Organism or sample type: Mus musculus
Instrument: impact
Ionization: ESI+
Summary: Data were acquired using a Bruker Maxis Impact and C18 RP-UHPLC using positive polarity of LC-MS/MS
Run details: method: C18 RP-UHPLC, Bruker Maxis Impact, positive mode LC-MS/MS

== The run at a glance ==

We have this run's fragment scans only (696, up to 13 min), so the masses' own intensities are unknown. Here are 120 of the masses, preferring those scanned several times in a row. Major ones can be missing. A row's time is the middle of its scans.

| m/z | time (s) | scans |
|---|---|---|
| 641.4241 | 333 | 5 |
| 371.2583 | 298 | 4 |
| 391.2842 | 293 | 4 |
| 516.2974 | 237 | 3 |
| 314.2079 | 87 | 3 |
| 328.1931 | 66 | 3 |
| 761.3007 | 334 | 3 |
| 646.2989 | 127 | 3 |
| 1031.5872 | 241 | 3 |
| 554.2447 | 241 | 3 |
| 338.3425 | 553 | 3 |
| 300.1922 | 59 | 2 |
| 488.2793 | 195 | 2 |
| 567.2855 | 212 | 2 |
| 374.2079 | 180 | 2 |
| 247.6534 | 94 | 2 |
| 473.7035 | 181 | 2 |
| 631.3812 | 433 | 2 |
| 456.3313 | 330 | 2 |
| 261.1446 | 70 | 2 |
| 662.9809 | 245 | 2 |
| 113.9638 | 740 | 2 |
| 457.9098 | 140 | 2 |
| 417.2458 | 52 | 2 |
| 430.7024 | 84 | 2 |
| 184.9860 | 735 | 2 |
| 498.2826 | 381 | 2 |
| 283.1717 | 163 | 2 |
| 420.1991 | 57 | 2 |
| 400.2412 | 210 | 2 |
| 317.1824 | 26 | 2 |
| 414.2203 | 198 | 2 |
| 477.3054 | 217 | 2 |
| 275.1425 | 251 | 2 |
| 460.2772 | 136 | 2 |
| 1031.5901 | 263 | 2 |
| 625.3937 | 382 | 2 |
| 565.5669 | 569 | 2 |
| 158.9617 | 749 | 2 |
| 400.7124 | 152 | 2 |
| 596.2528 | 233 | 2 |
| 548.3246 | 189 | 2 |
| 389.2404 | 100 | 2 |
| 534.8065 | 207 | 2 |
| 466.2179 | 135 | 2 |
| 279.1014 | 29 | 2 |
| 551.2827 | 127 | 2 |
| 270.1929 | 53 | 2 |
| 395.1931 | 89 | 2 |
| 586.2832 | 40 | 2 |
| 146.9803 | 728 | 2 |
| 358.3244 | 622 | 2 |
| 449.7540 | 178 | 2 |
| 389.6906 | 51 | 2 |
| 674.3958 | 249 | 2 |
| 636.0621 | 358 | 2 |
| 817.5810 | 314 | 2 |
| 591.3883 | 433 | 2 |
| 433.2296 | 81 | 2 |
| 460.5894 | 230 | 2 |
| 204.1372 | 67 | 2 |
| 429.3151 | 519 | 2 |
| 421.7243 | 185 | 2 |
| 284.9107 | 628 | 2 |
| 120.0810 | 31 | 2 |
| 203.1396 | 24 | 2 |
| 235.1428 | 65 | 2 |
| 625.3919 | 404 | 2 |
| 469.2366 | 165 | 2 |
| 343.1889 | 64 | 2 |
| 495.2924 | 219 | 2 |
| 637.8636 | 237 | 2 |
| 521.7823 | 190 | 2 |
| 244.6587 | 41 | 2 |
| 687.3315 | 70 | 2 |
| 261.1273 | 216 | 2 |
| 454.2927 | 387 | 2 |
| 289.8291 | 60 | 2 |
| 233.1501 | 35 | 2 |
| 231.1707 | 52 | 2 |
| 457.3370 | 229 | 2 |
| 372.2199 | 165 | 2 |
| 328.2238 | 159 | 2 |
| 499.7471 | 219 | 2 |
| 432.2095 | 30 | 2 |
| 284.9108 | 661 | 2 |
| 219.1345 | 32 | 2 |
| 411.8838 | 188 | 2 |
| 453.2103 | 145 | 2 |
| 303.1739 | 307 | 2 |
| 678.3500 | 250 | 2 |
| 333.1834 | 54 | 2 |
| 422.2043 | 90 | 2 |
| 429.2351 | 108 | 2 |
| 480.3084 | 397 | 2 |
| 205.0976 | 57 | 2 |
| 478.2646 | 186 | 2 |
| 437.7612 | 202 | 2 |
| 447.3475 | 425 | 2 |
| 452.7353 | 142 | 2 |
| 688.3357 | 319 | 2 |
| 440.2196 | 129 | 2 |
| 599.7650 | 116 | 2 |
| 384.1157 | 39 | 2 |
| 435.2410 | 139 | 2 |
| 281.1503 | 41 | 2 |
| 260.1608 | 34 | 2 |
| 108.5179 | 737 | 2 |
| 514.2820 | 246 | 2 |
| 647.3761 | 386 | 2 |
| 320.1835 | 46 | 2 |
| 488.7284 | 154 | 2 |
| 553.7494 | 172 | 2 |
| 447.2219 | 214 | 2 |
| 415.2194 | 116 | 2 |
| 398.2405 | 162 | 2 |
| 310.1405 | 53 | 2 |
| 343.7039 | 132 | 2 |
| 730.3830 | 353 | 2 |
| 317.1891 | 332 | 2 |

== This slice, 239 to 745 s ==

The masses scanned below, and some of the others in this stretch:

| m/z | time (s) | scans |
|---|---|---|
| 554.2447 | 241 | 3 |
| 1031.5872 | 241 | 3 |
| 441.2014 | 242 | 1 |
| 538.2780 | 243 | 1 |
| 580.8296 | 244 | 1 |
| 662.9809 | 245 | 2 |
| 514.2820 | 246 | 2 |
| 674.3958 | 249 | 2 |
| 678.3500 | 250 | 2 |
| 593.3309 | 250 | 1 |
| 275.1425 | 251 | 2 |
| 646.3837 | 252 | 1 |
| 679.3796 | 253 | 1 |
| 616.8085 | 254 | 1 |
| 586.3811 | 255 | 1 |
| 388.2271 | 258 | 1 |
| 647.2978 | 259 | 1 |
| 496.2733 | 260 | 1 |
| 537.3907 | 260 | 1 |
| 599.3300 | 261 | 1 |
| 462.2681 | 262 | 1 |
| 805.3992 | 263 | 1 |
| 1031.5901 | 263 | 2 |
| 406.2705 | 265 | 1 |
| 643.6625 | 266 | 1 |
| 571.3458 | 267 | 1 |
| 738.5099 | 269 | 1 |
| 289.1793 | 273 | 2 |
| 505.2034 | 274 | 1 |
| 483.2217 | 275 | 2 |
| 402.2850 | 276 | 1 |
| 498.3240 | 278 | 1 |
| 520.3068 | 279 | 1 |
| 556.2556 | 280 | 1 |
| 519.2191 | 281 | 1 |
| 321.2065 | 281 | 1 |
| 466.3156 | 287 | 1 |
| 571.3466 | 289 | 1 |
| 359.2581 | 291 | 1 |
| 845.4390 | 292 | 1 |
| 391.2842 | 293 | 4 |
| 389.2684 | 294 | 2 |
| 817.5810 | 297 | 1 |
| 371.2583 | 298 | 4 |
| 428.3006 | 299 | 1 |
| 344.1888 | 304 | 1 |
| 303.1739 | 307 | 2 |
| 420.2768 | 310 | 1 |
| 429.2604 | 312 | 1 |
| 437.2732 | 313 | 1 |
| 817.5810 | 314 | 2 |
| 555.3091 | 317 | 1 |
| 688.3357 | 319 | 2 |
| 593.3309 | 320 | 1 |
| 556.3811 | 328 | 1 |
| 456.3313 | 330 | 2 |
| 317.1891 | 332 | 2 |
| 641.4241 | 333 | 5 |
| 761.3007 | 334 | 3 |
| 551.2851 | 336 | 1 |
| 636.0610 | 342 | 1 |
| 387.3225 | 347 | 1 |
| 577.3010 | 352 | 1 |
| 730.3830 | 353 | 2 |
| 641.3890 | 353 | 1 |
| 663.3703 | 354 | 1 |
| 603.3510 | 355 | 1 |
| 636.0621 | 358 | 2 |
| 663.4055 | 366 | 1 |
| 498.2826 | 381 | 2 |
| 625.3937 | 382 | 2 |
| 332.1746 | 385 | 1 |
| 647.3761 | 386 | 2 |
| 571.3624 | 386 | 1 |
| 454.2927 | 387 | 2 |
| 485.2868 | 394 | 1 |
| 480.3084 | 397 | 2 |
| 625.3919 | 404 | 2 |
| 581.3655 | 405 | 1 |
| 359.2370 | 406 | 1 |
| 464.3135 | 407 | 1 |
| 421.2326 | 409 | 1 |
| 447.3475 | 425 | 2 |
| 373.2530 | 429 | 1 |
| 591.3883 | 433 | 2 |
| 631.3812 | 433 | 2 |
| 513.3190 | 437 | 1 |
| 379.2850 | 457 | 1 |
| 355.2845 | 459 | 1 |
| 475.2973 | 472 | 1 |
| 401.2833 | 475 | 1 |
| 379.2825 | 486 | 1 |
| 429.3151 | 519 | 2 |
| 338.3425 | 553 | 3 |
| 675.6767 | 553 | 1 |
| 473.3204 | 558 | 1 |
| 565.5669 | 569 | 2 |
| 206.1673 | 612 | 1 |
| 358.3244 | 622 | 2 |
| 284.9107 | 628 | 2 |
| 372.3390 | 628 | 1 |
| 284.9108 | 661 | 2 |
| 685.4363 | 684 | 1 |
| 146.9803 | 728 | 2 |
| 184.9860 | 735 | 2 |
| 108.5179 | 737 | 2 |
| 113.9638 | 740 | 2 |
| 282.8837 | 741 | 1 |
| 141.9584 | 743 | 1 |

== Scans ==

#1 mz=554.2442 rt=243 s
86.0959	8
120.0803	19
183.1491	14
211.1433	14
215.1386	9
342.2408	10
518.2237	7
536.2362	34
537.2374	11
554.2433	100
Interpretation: Precursor loses 2 H2O to 518.2237. By mass alone: 86.0959 C5H12N+. Possible markers: 86.0959 (leucine or isoleucine immonium).

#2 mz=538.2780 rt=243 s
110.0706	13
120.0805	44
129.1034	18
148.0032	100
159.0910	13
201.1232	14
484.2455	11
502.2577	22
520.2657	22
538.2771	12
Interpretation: Likely formula C26H45NO7S ([M+Na]+, ion C26H45NNaO7S+). A better scan would help confirm this. (p = 0.76).
Candidates for C26H45NO7S [M+Na]+, with the chance of each: Taurocholic acid, CC(CCC(=O)NCCS(=O)(=O)O)C1CCC2C3C(O)CC4CC(O)CCC4(C)C3CC(O)C12C 6%; taurohyocholic acid, CC(CCC(=O)NCCS(=O)(=O)O)C1CCC2C3C(O)C(O)C4CC(O)CCC4(C)C3CCC12C 4%; other 90%

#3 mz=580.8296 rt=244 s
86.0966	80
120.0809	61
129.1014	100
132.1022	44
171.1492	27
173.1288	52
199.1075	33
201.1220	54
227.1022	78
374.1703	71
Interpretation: By mass alone: 132.1022 C6H14NO2+, 86.0966 C5H12N+. Possible markers: 86.0966 (leucine or isoleucine immonium).

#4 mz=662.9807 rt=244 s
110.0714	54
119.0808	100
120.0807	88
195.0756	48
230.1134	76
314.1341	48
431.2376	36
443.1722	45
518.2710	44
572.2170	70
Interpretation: By mass alone: 119.0808 C4H11N2O2+.

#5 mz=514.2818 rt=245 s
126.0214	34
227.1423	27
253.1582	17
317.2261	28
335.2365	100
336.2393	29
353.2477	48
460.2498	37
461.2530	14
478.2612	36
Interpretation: [M+H]+ of C26H43NO7S, probably 7-oxo-taurodeoxycholate, CC(CCC(=O)NCCS(=O)(=O)O)C1CCC2C3C(=O)CC4CC(O)CCC4(C)C3CC(O)C12C. (p = 0.70). Likely class: Steroids and steroid derivatives.
Fragment ions: 126.0214: C2H8NO3S+; 227.1423: C16H19O+; 253.1582: C18H21O+; 317.2261: C24H29+; 335.2365: C24H31O+; 353.2477: C24H33O2+; 460.2498: C26H38NO4S+ (loss of 3 H2O); 478.2612: C26H40NO5S+ (loss of 2 H2O)
Candidates for C26H43NO7S [M+H]+, with the chance of each: 7-oxo-taurodeoxycholate, CC(CCC(=O)NCCS(=O)(=O)O)C1CCC2C3C(=O)CC4CC(O)CCC4(C)C3CC(O)C12C 70%; other 30%

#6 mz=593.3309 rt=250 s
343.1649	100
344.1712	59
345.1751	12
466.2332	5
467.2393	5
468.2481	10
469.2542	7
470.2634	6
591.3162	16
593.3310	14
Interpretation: Likely formula C33H44N4O6 ([M+H]+, ion C33H45N4O6+). (p = 0.88). Likely class: Tetrapyrroles and derivatives.
Fragment ions: 343.1649: C19H23N2O4+; 466.2332: C26H32N3O5+; 468.2481: C26H34N3O5+; 470.2634: C26H36N3O5+; 593.3310: C33H45N4O6+ (precursor)
Candidates for C33H44N4O6 [M+H]+, with the chance of each: CCC1=C(C)C(=O)NC1CC1=NC(=Cc2[nH]c(CC3NC(=O)C(CC)C3C)c(C)c2CCC(=O)O)C(CCC(=O)O)=C1C (in silico) 12%; CCC=C(C)C(Cc1[nH]c(C=C2N=C(CC3NC(=O)C(C)=C3CC)C(C)=C2CCC(=O)O)c(CCC(=O)O)c1C)NC=O 4%; other 84%

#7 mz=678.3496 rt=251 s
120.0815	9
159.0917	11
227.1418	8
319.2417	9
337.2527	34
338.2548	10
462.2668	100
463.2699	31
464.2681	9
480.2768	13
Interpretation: Tentatively CC(CCC(=O)NCCS(=O)(=O)O)C1CCC2C3C(O)CC4CC(OC5OC(CO)C(O)C(O)C5O)CCC4(C)C3CC(O)C12C or a related isomer (C32H55NO12S, [M+H]+). (p = 0.52).
Fragment ions: 227.1418: C16H19O+; 319.2417: C24H31+; 337.2527: C24H33O+; 462.2668: C22H40NO9+; 464.2681: C22H42NO7S+
Candidates for C32H55NO12S [M+H]+, with the chance of each: CC(CCC(=O)NCCS(=O)(=O)O)C1CCC2C3C(O)CC4CC(OC5OC(CO)C(O)C(O)C5O)CCC4(C)C3CC(O)C12C 43%; other 57%

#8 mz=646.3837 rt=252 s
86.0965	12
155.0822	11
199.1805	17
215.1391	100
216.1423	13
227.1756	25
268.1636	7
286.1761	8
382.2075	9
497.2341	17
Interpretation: By mass alone: 86.0965 C5H12N+.

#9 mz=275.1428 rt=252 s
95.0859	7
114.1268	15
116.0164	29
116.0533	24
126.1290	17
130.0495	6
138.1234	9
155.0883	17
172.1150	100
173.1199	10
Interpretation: Ranked ion formulas (unconfirmed): C12H23N2O3S+, score 0.69. The first would be C12H22N2O3S as [M+H]+. Under C12H23N2O3S+: fragments: 172.1150 C9H18NS+, 155.0883 C9H15S+, 130.0495 C5H8NO3+, 116.0533 C5H10NS+, 116.0164 C4H6NOS+, 114.1268 C7H16N+, 95.0859 C7H11+.

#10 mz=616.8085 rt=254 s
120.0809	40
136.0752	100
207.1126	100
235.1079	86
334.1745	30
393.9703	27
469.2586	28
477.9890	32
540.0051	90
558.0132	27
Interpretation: No confident match or formula.

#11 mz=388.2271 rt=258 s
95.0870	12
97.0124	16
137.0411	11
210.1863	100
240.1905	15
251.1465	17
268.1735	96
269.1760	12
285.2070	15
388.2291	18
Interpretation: Ranked ion formulas (unconfirmed): C18H34N3O4S+, score 0.58. The first would be C18H33N3O4S as [M+H]+. Under C18H34N3O4S+: fragments: 285.2070 C16H29O4+, 268.1735 C15H26NOS+, 251.1465 C15H23OS+, 210.1863 C13H24NO+, 137.0411 C8H9S+.

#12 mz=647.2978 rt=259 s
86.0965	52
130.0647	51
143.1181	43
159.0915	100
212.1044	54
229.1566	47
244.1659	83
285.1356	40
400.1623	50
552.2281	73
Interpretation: By mass alone: 159.0915 C10H11N2+, 130.0647 C9H8N+, 86.0965 C5H12N+. Possible markers: 159.0915 (tryptophan immonium), 130.0647 (indole methylene), 86.0965 (leucine or isoleucine immonium). Ranked ion formulas (unconfirmed): C32H42F3N6O3S+, score 0.45.

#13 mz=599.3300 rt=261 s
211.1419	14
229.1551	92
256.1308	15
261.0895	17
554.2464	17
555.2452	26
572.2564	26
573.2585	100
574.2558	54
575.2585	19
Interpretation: Unassigned.

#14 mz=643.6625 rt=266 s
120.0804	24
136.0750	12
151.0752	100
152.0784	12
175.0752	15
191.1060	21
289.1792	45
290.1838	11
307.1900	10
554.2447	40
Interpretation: No confident match or formula.

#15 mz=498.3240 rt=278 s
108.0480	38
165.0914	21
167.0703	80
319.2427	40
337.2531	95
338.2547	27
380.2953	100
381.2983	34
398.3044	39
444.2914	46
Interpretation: [M+H]+ of C27H47NO5S; best candidate, uncertain: CC(CCC(=O)NCCS(C)=O)C1CCC2C3C(O)CC4CC(O)CCC4(C)C3CC(O)C12C. (p = 0.55).
Fragment ions: 108.0480: C3H10NOS+; 165.0914: C10H13O2+; 167.0703: C9H11O3+; 319.2427: C24H31+; 337.2531: C24H33O+; 380.2953: C26H38NO+; 398.3044: C26H40NO2+; 444.2914: C27H42NO2S+ (loss of 3 H2O)
Candidates for C27H47NO5S [M+H]+, with the chance of each: CC(CCC(=O)NCCS(C)=O)C1CCC2C3C(O)CC4CC(O)CCC4(C)C3CC(O)C12C 55%; other 45%

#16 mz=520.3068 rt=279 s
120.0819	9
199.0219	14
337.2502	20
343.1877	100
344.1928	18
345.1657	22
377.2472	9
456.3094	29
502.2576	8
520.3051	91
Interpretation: Comes out with scan 15, and together they fit one molecule, C27H47NO5S, as [M+H]+ there and [M+Na]+ here. The ion is then C27H47NNaO5S+.
Fragment ions: 199.0219: C12H7OS+; 337.2502: C22H34NaO+; 343.1877: C19H28NaO4+; 345.1657: C18H26NaO5+; 520.3051: C27H47NNaO5S+ (precursor)

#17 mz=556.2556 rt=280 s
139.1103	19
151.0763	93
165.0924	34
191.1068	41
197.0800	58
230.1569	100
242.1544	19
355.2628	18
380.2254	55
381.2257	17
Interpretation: Likely formula C27H41NO9S ([M+H]+, ion C27H42NO9S+). (p = 0.87).
Fragment ions: 151.0763: C9H11O2+; 191.1068: C12H15O2+; 197.0800: C10H13O4+; 230.1569: C12H24NOS+; 242.1544: C16H20NO+; 355.2628: C24H35O2+; 380.2254: C21H34NO3S+
Candidates for C27H41NO9S [M+H]+, with the chance of each: CSCCNC(=O)C(C)CCCC1(C)CCc2cc(OC3OC(C(=O)O)C(O)C(O)C3O)c(C)c(C)c2O1 (in silico) 17%; other 83%

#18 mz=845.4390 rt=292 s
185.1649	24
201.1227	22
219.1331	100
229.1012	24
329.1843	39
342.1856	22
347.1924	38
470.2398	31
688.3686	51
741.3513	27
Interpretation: Not annotated.

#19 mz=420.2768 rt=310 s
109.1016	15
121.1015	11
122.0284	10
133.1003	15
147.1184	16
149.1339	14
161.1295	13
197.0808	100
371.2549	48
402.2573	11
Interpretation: By mass alone: 121.1015 C9H13+, 109.1016 C8H13+.

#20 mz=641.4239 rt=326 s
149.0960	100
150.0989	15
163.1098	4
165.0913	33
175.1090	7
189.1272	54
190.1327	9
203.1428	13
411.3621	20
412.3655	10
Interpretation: Likely formula C35H60O10 ([M+H]+, ion C35H61O10+). (p = 0.77).
Fragment ions: 149.0960: C10H13O+; 165.0913: C10H13O2+; 189.1272: C13H17O+; 203.1428: C14H19O+; 411.3621: C29H47O+

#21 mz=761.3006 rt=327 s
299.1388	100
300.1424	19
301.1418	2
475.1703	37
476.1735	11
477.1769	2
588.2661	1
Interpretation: Tentatively Bilirubin glucuronide, C=CC1=C(C)C(=Cc2[nH]c(Cc3[nH]c(C=C4NC(=O)C(C)=C4C=C)c(C)c3CCC(=O)O)c(CCC(=O)OC3OC(C(=O)O)C(O)C(O)C3O)c2C)NC1=O or a related isomer (C39H44N4O12, [M+H]+). (p = 0.53).
Fragment ions: 299.1388: C17H19N2O3+; 475.1703: C23H27N2O9+
Candidates for C39H44N4O12 [M+H]+, with the chance of each: Bilirubin glucuronide, C=CC1=C(C)C(=Cc2[nH]c(Cc3[nH]c(C=C4NC(=O)C(C)=C4C=C)c(C)c3CCC(=O)O)c(CCC(=O)OC3OC(C(=O)O)C(O)C(O)C3O)c2C)NC1=O 23%; mono(glucosyluronic acid)bilirubin, C=CC1=C(C)C(=Cc2[nH]c(Cc3[nH]c(C=C4NC(=O)C(C)=C4C=C)c(C)c3CCC(=O)OC3OC(C(=O)O)C(O)C(O)C3O)c(CCC(=O)O)c2C)NC1=O 21%; C=CC1=C(C)C(=Cc2[nH]c(Cc3[nH]c(C=C4NC(=O)C(C)=C4C=C)c(C)c3CCC(=O)O)c(CCC(=O)OC3C(O)C(O)OC(C(=O)O)C3O)c2C)NC1=O 3%; C=CC1=C(C)C(=Cc2[nH]c(Cc3[nH]c(C=C4NC(=O)C(C)=C4C=C)c(C)c3CCC(=O)O)c(CCC(=O)OC3C(O)OC(C(=O)O)C(O)C3O)c2C)NC1=O 3%; other 50%

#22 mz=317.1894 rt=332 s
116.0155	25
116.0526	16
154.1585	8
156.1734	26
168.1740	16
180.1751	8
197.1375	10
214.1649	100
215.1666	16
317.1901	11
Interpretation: Likely formula C15H28N2O3S ([M+H]+, ion C15H29N2O3S+).

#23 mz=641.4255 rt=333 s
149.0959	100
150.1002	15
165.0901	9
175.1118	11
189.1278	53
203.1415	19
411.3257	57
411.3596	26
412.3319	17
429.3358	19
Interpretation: Best ion formula, uncertain: C35H61O10+. A better scan would help confirm this. (p = 0.81).
Fragment ions: 149.0959: C10H13O+; 165.0901: C10H13O2+; 189.1278: C13H17O+; 411.3596: C29H47O+; 429.3358: C28H45O3+

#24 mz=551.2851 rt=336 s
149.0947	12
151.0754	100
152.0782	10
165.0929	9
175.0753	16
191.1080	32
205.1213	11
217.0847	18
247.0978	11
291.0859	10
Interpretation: Best ion formula, uncertain: C29H43O10+. This ion alone may not settle the call. (p = 0.86).
Fragment ions: 151.0754: C9H11O2+; 175.0753: C11H11O2+; 205.1213: C13H17O2+; 217.0847: C13H13O3+; 247.0978: C14H15O4+; 291.0859: C15H15O6+

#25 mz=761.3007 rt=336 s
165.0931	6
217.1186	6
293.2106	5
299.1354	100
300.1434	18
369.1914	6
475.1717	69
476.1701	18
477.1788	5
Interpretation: Tentatively Bilirubin glucuronide, C=CC1=C(C)C(=Cc2[nH]c(Cc3[nH]c(C=C4NC(=O)C(C)=C4C=C)c(C)c3CCC(=O)O)c(CCC(=O)OC3OC(C(=O)O)C(O)C(O)C3O)c2C)NC1=O or a related isomer (C39H44N4O12, [M+H]+). (p = 0.52).
Fragment ions: 217.1186: C9H17N2O4+; 293.2106: C18H29O3+; 300.1434: C14H22NO6+; 475.1717: C23H27N2O9+; 476.1701: C27H26NO7+
Candidates for C39H44N4O12 [M+H]+, with the chance of each: Bilirubin glucuronide, C=CC1=C(C)C(=Cc2[nH]c(Cc3[nH]c(C=C4NC(=O)C(C)=C4C=C)c(C)c3CCC(=O)O)c(CCC(=O)OC3OC(C(=O)O)C(O)C(O)C3O)c2C)NC1=O 23%; mono(glucosyluronic acid)bilirubin, C=CC1=C(C)C(=Cc2[nH]c(Cc3[nH]c(C=C4NC(=O)C(C)=C4C=C)c(C)c3CCC(=O)OC3OC(C(=O)O)C(O)C(O)C3O)c(CCC(=O)O)c2C)NC1=O 21%; C=CC1=C(C)C(=Cc2[nH]c(Cc3[nH]c(C=C4NC(=O)C(C)=C4C=C)c(C)c3CCC(=O)O)c(CCC(=O)OC3C(O)C(O)OC(C(=O)O)C3O)c2C)NC1=O 3%; C=CC1=C(C)C(=Cc2[nH]c(Cc3[nH]c(C=C4NC(=O)C(C)=C4C=C)c(C)c3CCC(=O)O)c(CCC(=O)OC3C(O)OC(C(=O)O)C(O)C3O)c2C)NC1=O 3%; other 50%

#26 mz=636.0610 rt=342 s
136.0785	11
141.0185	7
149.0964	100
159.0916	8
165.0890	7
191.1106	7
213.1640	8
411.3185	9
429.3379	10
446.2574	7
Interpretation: By mass alone: 159.0916 C10H11N2+, 149.0964 C10H13O+.

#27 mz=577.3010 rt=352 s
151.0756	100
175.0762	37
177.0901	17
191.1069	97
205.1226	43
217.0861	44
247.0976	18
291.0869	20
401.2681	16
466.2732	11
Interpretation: Best ion formula, uncertain: C31H45O10+. (p = 0.63).
Fragment ions: 151.0756: C9H11O2+; 175.0762: C11H11O2+; 177.0901: C11H13O2+; 191.1069: C12H15O2+; 205.1226: C13H17O2+; 217.0861: C13H13O3+; 247.0976: C14H15O4+; 291.0869: C15H15O6+; 401.2681: C25H37O4+; 466.2732: C29H38O5+•

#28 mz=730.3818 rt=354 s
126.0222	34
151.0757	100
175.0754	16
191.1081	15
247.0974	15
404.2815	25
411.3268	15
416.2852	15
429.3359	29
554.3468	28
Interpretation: Likely formula C36H59NO12S ([M+H]+, ion C36H60NO12S+). (p = 0.72).
Fragment ions: 126.0222: C2H8NO3S+; 151.0757: C9H11O2+; 175.0754: C11H11O2+; 247.0974: C14H15O4+; 416.2852: C22H42NO4S+; 429.3359: C28H45O3+; 554.3468: C33H48NO6+
Candidates for C36H59NO12S [M+H]+, with the chance of each: Cc1c(OC2OC(C(=O)O)C(O)C(O)C2O)cc2c(c1C)OC(C)(CCCC(C)CCCC(C)CCCC(C)C(=O)NCCS(=O)(=O)O)CC2 (in silico) 17%; other 83%

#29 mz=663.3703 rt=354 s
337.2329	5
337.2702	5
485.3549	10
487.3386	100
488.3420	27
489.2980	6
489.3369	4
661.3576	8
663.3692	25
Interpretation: Best ion formula, uncertain: C34H56NaO11+. A better scan would help confirm this. (p = 0.85).
Fragment ions: 337.2329: C18H34NaO4+; 337.2702: C19H38NaO3+; 487.3386: C28H48NaO5+; 489.2980: C32H41O4+; 663.3692: C34H56NaO11+ (precursor)

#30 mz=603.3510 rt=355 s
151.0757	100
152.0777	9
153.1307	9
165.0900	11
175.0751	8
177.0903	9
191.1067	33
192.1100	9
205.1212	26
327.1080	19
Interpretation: Best ion formula, uncertain: C34H51O9+. (p = 0.89).
Fragment ions: 151.0757: C9H11O2+; 165.0900: C10H13O2+; 175.0751: C11H11O2+; 177.0903: C11H13O2+; 191.1067: C12H15O2+; 205.1212: C13H17O2+; 327.1080: C15H19O8+

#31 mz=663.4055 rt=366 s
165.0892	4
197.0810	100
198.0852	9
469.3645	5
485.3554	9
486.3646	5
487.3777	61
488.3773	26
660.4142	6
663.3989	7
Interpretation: Likely formula C35H60O10 ([M+Na]+, ion C35H60NaO10+). (p = 0.76). Likely class: Steroids and steroid derivatives. A better scan would help confirm this.
Fragment ions: 165.0892: C8H14NaO2+; 197.0810: C10H13O4+

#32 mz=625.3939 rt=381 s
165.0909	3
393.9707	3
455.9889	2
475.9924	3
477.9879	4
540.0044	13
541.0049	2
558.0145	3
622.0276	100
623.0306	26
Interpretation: Best ion formula, uncertain: C34H57O10+. A better scan would help confirm this. Some main peaks are unassigned, so the spectrum may be mixed.

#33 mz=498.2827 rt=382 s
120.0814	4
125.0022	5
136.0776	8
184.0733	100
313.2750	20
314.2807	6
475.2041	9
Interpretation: Tentatively the lipid LPS 16:0 (C22H44NO9P, [M+H]+). (p = 0.62).
Fragment ions: 184.0733: C5H15NO4P+; 313.2750: C19H37O3+

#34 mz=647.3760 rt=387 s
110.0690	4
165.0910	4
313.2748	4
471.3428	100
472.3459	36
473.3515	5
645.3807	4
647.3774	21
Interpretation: Likely formula C34H56O10 ([M+Na]+, ion C34H56NaO10+). (p = 0.87).
Fragment ions: 471.3428: C28H48NaO4+; 647.3774: C34H56NaO10+ (precursor)

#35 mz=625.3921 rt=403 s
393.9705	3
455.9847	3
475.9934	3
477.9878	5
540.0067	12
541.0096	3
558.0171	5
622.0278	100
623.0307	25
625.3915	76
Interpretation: Best ion formula, uncertain: C34H57O10+. The call may need more than this one scan. Some main peaks are unassigned, so the spectrum may be mixed.

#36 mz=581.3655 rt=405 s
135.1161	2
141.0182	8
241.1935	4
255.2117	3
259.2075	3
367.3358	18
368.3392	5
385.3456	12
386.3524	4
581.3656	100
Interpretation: By mass alone: 135.1161 C10H15+.

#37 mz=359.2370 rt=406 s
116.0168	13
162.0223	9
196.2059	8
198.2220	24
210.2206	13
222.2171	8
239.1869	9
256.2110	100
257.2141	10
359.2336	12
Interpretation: Best ion formula, uncertain: C18H35N2O3S+. A better scan would help confirm this.

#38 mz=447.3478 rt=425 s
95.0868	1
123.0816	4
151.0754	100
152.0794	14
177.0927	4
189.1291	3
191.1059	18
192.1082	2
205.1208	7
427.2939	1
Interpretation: Best ion formula, uncertain: C28H47O4+. This ion alone may not settle the call. (p = 0.76).
Fragment ions: 151.0754: C9H11O2+; 191.1059: C12H15O2+

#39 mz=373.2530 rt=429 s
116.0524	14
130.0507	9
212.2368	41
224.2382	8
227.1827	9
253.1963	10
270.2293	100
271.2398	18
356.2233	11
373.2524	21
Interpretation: Best ion formula, uncertain: C19H37N2O3S+. (p = 0.77).
Fragment ions: 116.0524: C5H10NS+; 130.0507: C5H8NO3+; 212.2368: C14H30N+; 224.2382: C15H30N+; 227.1827: C14H27S+; 356.2233: C19H34NO3S+ (loss of NH3); 373.2524: C19H37N2O3S+ (precursor)
Candidates for C19H36N2O3S [M+H]+, with the chance of each: CCCCCCCCCCCCCC1NC(C(=O)NCC(=O)O)CS1 (in silico) 17%; other 83%

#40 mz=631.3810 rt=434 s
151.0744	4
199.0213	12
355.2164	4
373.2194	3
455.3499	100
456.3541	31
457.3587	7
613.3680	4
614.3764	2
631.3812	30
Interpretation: Likely formula C34H56O9 ([M+Na]+, ion C34H56NaO9+). (p = 0.85).
Fragment ions: 151.0744: C9H11O2+; 199.0213: C6H8NaO6+; 455.3499: C28H48NaO3+; 613.3680: C34H54NaO8+ (loss of H2O)

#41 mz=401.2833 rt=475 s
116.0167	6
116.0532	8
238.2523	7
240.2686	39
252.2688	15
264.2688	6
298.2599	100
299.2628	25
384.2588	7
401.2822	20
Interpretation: Likely formula C21H40N2O3S ([M+H]+, ion C21H41N2O3S+). (p = 0.82).
Fragment ions: 116.0167: C4H6NOS+; 116.0532: C5H10NS+; 238.2523: C16H32N+; 240.2686: C16H34N+; 252.2688: C17H34N+; 264.2688: C18H34N+; 384.2588: C21H38NO3S+ (loss of NH3); 401.2822: C21H41N2O3S+ (precursor)
Candidates for C21H40N2O3S [M+H]+, with the chance of each: CCCCCCCCCCCCCCCC1NC(C(=O)NCC(=O)O)CS1 (in silico) 18%; other 82%

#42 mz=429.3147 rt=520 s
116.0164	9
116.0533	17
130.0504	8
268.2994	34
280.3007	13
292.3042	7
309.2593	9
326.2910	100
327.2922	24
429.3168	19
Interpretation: Likely formula C23H44N2O3S ([M+H]+, ion C23H45N2O3S+). (p = 0.76).
Fragment ions: 116.0164: C4H6NOS+; 116.0533: C5H10NS+; 130.0504: C5H8NO3+; 268.2994: C18H38N+; 280.3007: C19H38N+; 309.2593: C20H37S+; 429.3168: C23H45N2O3S+ (precursor)
Candidates for C23H44N2O3S [M+H]+, with the chance of each: CCCCCCCCCCCCCCCCCC1NC(C(=O)NCC(=O)O)CS1 (in silico) 10%; CCCCCCCCC=CCCCCCCCCNC(CS)C(=O)NCC(=O)O (in silico) 7%; other 83%

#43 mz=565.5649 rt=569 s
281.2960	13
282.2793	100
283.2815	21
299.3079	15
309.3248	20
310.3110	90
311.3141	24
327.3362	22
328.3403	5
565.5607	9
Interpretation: Likely N-[2-(hexadecanoylamino)ethyl]octadecanamide, CCCCCCCCCCCCCCCCCC(=O)NCCNC(=O)CCCCCCCCCCCCCCC or a close isomer (C36H72N2O2, [M+H]+). (p = 0.73).
Fragment ions: 281.2960: C18H37N2+; 282.2793: C18H36NO+; 309.3248: C20H41N2+; 310.3110: C20H40NO+; 327.3362: C20H43N2O+; 565.5607: C36H73N2O2+ (precursor)

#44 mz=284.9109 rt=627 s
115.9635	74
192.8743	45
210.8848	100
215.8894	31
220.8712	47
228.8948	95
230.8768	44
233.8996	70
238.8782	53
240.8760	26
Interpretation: Reads as inorganic or metal-containing ion. (p = 0.80)

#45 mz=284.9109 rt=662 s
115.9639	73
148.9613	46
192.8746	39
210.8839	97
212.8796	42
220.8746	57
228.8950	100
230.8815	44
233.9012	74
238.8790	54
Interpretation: Reads as inorganic or metal-containing ion. (p = 0.80)

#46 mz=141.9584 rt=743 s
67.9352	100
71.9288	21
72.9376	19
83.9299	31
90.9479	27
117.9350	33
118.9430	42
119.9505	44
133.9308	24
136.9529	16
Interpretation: Reads as inorganic or metal-containing ion. (p = 0.80)

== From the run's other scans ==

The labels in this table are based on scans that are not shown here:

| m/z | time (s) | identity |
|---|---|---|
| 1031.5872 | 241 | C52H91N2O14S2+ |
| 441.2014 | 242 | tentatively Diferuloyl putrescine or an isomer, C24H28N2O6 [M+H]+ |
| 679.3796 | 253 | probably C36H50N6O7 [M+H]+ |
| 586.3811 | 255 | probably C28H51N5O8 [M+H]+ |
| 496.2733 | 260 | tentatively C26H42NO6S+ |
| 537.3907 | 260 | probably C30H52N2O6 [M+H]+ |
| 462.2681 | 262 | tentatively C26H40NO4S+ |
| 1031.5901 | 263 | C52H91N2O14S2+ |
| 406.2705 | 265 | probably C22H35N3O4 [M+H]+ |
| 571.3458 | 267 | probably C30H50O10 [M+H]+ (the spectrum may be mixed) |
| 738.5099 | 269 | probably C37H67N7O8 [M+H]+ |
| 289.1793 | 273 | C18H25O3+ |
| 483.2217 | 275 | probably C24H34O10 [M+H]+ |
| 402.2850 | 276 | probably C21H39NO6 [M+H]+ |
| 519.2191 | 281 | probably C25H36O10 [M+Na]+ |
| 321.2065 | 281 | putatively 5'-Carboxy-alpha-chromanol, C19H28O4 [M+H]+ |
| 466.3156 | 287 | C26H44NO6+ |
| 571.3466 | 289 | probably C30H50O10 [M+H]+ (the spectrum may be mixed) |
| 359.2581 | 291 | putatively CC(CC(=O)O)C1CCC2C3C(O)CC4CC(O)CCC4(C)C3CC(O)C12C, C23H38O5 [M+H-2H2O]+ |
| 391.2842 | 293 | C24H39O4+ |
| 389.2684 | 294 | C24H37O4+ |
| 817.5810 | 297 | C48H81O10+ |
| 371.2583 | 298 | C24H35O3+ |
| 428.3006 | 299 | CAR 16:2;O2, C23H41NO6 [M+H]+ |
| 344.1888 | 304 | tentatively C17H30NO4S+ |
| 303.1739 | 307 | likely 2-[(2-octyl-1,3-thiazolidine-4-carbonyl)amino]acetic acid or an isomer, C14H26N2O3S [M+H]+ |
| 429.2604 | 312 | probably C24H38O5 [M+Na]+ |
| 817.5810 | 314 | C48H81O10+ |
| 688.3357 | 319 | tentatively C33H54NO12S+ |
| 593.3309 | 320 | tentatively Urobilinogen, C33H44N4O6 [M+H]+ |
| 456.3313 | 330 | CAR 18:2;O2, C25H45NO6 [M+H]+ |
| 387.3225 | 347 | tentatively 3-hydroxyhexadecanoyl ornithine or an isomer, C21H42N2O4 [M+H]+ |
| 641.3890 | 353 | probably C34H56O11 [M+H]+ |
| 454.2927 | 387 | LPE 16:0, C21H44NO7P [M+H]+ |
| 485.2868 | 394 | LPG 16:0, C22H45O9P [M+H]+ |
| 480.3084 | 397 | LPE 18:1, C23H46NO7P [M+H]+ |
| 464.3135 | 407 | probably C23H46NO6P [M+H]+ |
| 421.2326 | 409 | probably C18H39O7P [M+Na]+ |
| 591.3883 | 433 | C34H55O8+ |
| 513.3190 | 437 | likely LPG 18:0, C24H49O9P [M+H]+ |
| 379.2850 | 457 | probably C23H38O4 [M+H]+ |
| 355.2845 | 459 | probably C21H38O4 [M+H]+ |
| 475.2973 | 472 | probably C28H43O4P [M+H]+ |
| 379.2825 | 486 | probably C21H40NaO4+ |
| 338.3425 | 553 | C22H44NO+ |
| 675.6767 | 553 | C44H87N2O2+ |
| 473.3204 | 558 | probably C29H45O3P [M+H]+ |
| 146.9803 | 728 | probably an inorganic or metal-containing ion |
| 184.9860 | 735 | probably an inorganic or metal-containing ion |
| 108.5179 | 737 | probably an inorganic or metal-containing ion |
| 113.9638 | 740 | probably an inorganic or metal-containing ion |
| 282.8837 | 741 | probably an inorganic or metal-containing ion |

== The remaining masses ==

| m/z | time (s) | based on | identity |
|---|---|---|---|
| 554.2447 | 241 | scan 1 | unassigned |
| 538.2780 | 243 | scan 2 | probably C26H45NO7S [M+Na]+ |
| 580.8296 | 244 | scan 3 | unassigned |
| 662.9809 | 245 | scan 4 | unassigned |
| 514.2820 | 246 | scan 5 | likely 7-oxo-taurodeoxycholate, C26H43NO7S [M+H]+ |
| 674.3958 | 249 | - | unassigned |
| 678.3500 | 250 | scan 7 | tentatively CC(CCC(=O)NCCS(=O)(=O)O)C1CCC2C3C(O)CC4CC(OC5OC(CO)C(O)C(O)C5O)CCC4(C)C3CC(O)C12C or an isomer, C32H55NO12S [M+H]+ |
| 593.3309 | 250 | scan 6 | probably C33H44N4O6 [M+H]+ |
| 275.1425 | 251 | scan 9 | unassigned |
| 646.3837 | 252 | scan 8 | unassigned |
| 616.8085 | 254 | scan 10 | unassigned |
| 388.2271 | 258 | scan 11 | unassigned |
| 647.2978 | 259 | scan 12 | unassigned |
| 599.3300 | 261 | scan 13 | unassigned |
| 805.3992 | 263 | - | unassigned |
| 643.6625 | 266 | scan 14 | unassigned |
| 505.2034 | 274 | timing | probably [M+Na]+ of the molecule that gives 483.2217 (C24H34O10) |
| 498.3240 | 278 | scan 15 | tentatively CC(CCC(=O)NCCS(C)=O)C1CCC2C3C(O)CC4CC(O)CCC4(C)C3CC(O)C12C, C27H47NO5S [M+H]+ |
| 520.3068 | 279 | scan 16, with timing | probably [M+Na]+ of the molecule that gives 498.3240 (C27H47NO5S) |
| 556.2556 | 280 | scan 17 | probably C27H41NO9S [M+H]+ |
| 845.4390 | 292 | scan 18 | unassigned |
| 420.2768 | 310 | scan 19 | unassigned |
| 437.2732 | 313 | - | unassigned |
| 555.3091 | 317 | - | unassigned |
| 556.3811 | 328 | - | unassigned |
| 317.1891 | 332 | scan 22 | probably C15H28N2O3S [M+H]+ |
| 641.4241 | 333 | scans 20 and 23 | probably C35H60O10 [M+H]+ |
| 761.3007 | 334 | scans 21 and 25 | tentatively Bilirubin glucuronide or an isomer, C39H44N4O12 [M+H]+ |
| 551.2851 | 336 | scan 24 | tentatively C29H43O10+ |
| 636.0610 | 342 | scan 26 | unassigned |
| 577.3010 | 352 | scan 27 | tentatively C31H45O10+ |
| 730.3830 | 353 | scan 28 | probably C36H59NO12S [M+H]+ |
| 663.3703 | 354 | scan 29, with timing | probably [M+Na]+ of the molecule that gives 641.3890 (C34H56O11) |
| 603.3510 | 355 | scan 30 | tentatively C34H51O9+ |
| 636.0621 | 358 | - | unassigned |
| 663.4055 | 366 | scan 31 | probably C35H60O10 [M+Na]+ |
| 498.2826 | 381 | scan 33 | tentatively LPS 16:0, C22H44NO9P [M+H]+ |
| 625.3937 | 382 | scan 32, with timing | probably [M+H]+ of the molecule that gives 647.3761 (C34H56O10) |
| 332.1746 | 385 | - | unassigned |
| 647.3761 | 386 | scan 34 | probably C34H56O10 [M+Na]+ |
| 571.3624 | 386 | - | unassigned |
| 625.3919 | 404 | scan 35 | tentatively C34H57O10+ (the spectrum may be mixed) |
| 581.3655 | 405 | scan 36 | unassigned |
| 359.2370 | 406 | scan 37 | tentatively C18H35N2O3S+ |
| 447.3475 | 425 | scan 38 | tentatively C28H47O4+ |
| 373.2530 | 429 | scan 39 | tentatively C19H37N2O3S+ |
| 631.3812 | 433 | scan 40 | probably C34H56O9 [M+Na]+ |
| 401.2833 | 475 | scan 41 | probably C21H40N2O3S [M+H]+ |
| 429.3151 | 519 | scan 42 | probably C23H44N2O3S [M+H]+ |
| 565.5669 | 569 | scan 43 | likely N-[2-(hexadecanoylamino)ethyl]octadecanamide or an isomer, C36H72N2O2 [M+H]+, usually a lab contaminant |
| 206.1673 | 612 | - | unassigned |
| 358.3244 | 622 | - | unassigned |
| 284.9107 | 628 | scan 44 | probably an inorganic or metal-containing ion |
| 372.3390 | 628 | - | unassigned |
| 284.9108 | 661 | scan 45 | probably an inorganic or metal-containing ion |
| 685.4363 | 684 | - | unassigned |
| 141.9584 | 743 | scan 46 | probably an inorganic or metal-containing ion |

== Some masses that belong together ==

- At 275 s, 2 masses probably come from one molecule, C24H34O10: 483.2217 [M+H]+ and 505.2034 [M+Na]+.
- At 278 s, 2 masses probably come from one molecule, tentatively CC(CCC(=O)NCCS(C)=O)C1CCC2C3C(O)CC4CC(O)CCC4(C)C3CC(O)C12C (C27H47NO5S): 498.3240 [M+H]+ and 520.3068 [M+Na]+.
- At 353 s, 2 masses probably come from one molecule, C34H56O11: 641.3890 [M+H]+ and 663.3703 [M+Na]+.
- At 386 s, 2 masses probably come from one molecule, C34H56O10: 647.3761 [M+Na]+ and 625.3937 [M+H]+.